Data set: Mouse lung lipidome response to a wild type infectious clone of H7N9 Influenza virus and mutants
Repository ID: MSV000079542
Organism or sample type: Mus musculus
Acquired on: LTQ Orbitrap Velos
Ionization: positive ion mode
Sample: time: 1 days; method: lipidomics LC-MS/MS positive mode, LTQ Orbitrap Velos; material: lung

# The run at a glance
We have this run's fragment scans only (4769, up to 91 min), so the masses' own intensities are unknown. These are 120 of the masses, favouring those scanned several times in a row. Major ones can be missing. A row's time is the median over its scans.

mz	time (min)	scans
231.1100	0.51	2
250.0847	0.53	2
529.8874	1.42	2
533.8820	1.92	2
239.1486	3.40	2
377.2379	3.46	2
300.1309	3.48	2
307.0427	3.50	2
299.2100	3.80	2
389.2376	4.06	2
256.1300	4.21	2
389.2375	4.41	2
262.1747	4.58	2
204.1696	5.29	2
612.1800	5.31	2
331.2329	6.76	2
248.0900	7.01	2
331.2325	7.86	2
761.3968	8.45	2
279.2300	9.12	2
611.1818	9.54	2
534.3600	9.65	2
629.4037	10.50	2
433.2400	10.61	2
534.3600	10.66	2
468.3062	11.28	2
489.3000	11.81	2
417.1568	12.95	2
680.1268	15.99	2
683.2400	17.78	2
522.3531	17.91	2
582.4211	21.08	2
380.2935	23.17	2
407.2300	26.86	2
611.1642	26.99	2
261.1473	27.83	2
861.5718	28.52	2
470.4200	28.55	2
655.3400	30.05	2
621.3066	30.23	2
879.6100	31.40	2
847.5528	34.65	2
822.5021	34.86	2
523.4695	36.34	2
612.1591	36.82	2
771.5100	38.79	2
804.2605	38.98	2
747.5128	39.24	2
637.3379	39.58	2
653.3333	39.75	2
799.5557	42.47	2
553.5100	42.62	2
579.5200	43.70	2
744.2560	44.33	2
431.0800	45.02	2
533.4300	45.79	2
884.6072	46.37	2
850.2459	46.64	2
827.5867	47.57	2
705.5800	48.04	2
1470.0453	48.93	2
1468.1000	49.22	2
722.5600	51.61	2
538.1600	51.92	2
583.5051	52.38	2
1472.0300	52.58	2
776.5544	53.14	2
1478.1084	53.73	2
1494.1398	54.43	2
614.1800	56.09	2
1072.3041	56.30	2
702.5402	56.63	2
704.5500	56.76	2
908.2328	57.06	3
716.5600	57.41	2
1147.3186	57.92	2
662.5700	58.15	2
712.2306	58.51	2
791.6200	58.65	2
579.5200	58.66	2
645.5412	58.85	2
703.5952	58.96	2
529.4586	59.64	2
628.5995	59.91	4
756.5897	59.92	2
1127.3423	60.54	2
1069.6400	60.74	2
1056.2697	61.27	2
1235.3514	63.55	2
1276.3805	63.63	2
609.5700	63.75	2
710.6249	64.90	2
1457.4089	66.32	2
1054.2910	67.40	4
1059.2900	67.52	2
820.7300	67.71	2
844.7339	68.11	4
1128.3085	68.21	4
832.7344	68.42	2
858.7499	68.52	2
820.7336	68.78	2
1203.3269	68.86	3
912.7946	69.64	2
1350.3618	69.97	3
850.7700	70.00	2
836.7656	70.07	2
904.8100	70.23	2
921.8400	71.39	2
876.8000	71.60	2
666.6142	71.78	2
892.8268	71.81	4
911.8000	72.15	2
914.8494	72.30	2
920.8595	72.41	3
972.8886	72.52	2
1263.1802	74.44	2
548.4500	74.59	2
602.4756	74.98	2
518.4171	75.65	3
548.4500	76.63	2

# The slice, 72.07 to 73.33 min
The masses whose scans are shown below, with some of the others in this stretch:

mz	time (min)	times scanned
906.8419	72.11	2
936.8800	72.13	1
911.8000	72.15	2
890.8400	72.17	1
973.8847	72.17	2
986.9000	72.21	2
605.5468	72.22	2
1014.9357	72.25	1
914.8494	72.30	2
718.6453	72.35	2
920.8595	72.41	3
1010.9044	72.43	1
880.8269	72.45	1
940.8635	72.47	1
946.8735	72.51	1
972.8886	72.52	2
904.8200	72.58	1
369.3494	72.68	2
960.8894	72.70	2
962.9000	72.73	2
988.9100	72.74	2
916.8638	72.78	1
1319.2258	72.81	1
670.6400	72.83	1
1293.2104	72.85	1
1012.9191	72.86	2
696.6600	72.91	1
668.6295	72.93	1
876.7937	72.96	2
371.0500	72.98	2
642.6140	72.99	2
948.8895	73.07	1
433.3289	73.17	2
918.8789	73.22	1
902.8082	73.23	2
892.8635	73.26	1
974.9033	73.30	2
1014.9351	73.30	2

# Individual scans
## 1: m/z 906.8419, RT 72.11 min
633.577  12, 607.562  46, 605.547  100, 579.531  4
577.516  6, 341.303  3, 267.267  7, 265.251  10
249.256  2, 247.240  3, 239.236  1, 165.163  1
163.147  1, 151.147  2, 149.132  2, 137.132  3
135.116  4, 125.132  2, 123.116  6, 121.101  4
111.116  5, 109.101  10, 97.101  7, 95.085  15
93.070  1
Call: triacylglycerol; TG 54:1; C57H108O6; [M+NH4]+. Sum composition; the individual chains are not resolved.
Peaks:
m/z 633.577 C41H77O4+
m/z 607.562 C39H75O4+
m/z 605.547 C39H73O4+
m/z 579.531 C37H71O4+
m/z 577.516 C37H69O4+
m/z 267.267 C18H35O+
m/z 265.251 C18H33O+
m/z 135.116 C10H15+
m/z 123.116 C9H15+
m/z 121.101 C9H13+
m/z 111.116 C8H15+
m/z 109.101 C8H13+
m/z 97.101 C7H13+
m/z 95.085 C7H11+

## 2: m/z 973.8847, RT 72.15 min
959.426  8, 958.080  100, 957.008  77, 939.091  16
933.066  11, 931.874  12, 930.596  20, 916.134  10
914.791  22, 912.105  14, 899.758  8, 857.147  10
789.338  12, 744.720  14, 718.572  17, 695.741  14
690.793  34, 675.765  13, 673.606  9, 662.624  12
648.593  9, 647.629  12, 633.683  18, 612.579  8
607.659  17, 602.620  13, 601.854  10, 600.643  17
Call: Ion formula probably C61H117N2O6+. Another ion of the same compound would help confirm this. Much of the strong signal is not assigned to this ion.

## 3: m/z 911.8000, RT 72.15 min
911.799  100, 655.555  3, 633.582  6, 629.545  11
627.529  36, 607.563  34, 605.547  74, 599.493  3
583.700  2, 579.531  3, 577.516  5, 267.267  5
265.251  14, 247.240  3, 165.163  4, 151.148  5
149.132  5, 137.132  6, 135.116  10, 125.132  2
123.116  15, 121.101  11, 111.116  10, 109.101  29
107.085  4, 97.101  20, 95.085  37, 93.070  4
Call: Comes out with scan 1, and together they fit one molecule, C57H108O6, as [M+NH4]+ there and [M+Na]+ here. The ion is then C57H108NaO6+.
Peaks:
m/z 911.799 C57H108NaO6+ (precursor)
m/z 633.582 C41H77O4+
m/z 627.529 C39H72NaO4+
m/z 267.267 C18H35O+
m/z 265.251 C18H33O+
m/z 165.163 C12H21+
m/z 151.148 C11H19+
m/z 149.132 C11H17+
m/z 137.132 C10H17+
m/z 135.116 C10H15+
m/z 123.116 C9H15+
m/z 121.101 C9H13+
m/z 111.116 C8H15+
m/z 109.101 C8H13+
m/z 107.085 C8H11+
m/z 97.101 C7H13+
m/z 95.085 C7H11+
m/z 93.070 C7H9+

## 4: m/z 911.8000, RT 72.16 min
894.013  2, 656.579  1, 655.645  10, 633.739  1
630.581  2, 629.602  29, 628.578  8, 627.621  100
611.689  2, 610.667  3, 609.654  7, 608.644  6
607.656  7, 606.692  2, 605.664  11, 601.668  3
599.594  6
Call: Comes out with scan 1, and together they fit one molecule, C57H108O6, as [M+NH4]+ there and [M+Na]+ here. That would make the ion C57H108NaO6+.

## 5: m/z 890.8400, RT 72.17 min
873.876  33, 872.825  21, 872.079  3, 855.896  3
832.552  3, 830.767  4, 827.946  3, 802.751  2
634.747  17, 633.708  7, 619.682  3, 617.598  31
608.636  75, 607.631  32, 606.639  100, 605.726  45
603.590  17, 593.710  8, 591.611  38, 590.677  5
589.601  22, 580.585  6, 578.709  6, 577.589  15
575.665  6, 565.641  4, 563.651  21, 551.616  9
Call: Ion formula probably C57H110NO5+. The selected precursor is its M+2 isotope peak.

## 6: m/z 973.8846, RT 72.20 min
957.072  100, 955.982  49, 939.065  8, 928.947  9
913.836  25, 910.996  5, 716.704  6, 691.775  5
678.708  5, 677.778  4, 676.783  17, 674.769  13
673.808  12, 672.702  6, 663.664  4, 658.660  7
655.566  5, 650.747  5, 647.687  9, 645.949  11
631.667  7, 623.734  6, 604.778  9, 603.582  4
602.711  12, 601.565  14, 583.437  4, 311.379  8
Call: Ion formula probably C61H117N2O6+. Another ion of the same compound would help confirm this.

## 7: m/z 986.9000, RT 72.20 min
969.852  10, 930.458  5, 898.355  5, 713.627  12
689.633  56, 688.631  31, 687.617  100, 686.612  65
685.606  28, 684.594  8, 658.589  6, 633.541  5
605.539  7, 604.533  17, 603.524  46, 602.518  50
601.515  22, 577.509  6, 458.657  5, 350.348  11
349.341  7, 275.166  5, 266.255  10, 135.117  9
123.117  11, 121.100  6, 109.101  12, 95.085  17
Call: Ion formula probably C63H118NO6+. The selected precursor is its M+2 isotope peak.

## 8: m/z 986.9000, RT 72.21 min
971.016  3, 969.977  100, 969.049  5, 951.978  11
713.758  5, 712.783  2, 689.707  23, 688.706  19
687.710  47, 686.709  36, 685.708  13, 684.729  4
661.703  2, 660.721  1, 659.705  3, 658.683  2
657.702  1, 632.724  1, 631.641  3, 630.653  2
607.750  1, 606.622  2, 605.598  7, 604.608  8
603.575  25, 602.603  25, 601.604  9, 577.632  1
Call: Ion formula probably C63H118NO6+. The selected precursor is its M+2 isotope peak.

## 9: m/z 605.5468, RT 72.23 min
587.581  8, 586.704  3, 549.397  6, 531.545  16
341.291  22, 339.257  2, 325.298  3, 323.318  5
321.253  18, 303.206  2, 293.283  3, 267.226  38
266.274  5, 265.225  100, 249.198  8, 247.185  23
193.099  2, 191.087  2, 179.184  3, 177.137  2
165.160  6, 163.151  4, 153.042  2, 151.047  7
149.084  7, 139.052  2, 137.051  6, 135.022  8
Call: Composition C39H73O4+; not identified further. This scan alone may not settle the call. Much of the strong signal is not assigned to this ion.

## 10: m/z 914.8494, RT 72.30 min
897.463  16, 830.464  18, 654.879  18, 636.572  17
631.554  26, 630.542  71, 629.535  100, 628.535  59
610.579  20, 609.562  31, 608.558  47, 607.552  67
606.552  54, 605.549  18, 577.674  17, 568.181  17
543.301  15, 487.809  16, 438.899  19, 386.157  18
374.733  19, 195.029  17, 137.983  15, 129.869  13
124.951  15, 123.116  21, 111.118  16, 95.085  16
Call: Ion formula probably C59H112NO5+. This scan alone may not settle the call.

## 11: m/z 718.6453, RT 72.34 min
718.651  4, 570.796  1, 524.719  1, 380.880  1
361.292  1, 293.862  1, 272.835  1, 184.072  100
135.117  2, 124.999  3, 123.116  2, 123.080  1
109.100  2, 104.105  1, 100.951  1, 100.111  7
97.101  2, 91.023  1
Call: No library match. Ranked ion formulas (unconfirmed): C42H89NO5P+ 0.10. Low-mass fragments fit 100.111 C6H14N+.

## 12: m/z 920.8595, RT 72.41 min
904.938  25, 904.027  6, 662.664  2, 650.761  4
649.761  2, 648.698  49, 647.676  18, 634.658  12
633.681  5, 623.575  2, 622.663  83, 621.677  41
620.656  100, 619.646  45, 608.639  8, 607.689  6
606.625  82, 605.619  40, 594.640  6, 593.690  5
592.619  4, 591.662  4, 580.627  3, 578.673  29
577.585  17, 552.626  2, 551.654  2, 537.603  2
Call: Ion formula probably C58H114NO6+.

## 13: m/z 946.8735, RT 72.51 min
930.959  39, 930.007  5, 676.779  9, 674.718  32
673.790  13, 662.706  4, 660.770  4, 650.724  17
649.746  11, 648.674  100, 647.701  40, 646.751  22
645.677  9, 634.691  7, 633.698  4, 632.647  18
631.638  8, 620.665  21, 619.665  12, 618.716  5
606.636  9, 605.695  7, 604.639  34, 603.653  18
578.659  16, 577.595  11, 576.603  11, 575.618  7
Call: Composition C60H116NO6+; not identified further. Likely class: Glycerolipids.
Peaks:
m/z 674.718 C46H92NO+
m/z 647.701 C45H91O+
m/z 631.638 C43H83O2+
m/z 620.665 C42H86NO+
m/z 605.695 C43H89+
m/z 604.639 C41H82NO+
m/z 578.659 C40H84N+
m/z 576.603 C39H78NO+

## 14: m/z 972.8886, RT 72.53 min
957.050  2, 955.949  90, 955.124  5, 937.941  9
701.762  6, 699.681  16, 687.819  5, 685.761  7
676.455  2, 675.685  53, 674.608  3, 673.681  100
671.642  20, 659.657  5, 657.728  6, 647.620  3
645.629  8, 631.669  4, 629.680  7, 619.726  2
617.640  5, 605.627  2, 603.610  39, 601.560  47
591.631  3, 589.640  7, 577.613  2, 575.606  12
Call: Composition C62H118NO6+; not identified further.
Peaks:
m/z 699.681 C44H91O5+
m/z 673.681 C46H89O2+
m/z 657.728 C47H93+

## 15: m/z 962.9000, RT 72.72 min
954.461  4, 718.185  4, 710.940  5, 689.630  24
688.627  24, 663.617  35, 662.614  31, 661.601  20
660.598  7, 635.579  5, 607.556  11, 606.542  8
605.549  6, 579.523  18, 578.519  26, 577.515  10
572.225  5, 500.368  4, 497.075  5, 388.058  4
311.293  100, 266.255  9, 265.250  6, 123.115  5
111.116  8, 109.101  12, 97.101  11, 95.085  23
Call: Ion formula probably C61H118NO6+. The selected precursor is its M+2 isotope peak.

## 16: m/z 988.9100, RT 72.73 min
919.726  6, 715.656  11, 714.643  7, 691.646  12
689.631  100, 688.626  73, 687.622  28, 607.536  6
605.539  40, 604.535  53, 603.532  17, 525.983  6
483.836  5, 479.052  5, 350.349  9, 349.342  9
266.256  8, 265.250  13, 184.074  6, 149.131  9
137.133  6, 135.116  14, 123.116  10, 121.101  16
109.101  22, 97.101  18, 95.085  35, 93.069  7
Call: Ion formula probably C63H120NO6+. The selected precursor is its M+2 isotope peak.

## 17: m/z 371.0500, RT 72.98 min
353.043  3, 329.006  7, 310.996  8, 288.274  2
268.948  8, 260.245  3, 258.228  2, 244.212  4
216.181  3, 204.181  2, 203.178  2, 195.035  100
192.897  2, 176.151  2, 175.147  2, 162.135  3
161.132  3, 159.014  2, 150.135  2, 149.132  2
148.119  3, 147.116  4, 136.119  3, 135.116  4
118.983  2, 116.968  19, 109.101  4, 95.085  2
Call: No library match. Ranked ion formulas (unconfirmed): C15H16FN2O4S2+ 0.33.

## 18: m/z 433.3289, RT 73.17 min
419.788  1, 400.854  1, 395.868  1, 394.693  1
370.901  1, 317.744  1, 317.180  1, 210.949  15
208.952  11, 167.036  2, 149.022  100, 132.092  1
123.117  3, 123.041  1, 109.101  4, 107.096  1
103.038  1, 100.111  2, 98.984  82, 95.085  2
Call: Ion formula probably C27H45O4+. Much of the strong signal is not assigned to this ion.

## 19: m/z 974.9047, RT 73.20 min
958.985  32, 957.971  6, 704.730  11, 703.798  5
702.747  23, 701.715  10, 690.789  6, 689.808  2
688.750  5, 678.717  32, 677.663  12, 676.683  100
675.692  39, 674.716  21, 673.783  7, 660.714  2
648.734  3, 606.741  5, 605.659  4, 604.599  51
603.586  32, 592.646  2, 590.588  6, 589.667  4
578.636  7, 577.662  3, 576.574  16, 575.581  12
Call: Ion formula probably C62H120NO6+.

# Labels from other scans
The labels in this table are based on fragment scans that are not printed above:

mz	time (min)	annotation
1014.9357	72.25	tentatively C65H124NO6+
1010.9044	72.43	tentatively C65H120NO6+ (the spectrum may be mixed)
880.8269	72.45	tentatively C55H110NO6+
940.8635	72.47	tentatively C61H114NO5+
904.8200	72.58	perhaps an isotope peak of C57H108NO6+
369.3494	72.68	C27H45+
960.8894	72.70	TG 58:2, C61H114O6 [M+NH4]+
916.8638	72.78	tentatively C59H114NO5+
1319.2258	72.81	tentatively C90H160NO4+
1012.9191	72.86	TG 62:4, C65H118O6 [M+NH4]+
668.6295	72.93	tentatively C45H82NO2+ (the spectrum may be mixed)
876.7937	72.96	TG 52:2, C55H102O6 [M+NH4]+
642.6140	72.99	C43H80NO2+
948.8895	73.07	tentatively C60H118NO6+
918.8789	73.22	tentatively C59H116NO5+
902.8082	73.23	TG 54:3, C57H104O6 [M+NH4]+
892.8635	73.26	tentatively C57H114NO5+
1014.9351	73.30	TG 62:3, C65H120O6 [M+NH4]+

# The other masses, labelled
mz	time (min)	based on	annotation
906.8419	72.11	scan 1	TG 54:1, C57H108O6 [M+NH4]+
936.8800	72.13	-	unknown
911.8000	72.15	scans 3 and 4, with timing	probably [M+Na]+ of the molecule that gives 906.8419 (TG 54:1)
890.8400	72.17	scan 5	perhaps an isotope peak of C57H110NO5+
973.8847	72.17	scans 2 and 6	tentatively C61H117N2O6+ (the spectrum may be mixed)
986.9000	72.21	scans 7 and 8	perhaps an isotope peak of C63H118NO6+
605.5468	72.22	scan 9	probably C39H73O4+ (the spectrum may be mixed)
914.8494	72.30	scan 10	tentatively C59H112NO5+
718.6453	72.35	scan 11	unknown
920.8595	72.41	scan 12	tentatively C58H114NO6+
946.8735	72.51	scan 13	C60H116NO6+
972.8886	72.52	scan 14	C62H118NO6+
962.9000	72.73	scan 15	perhaps an isotope peak of C61H118NO6+
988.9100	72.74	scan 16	perhaps an isotope peak of C63H120NO6+
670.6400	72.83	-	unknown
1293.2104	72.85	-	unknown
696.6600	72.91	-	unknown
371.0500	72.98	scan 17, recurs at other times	unknown (perhaps background, or a peak's tail)
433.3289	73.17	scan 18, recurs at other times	tentatively C27H45O4+ (the spectrum may be mixed) (perhaps background, or a peak's tail)
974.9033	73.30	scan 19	tentatively C62H120NO6+

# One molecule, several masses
- At 72.11 min, 2 masses probably come from one molecule, TG 54:1 (C57H108O6): 906.8419 [M+NH4]+ and 911.8000 [M+Na]+.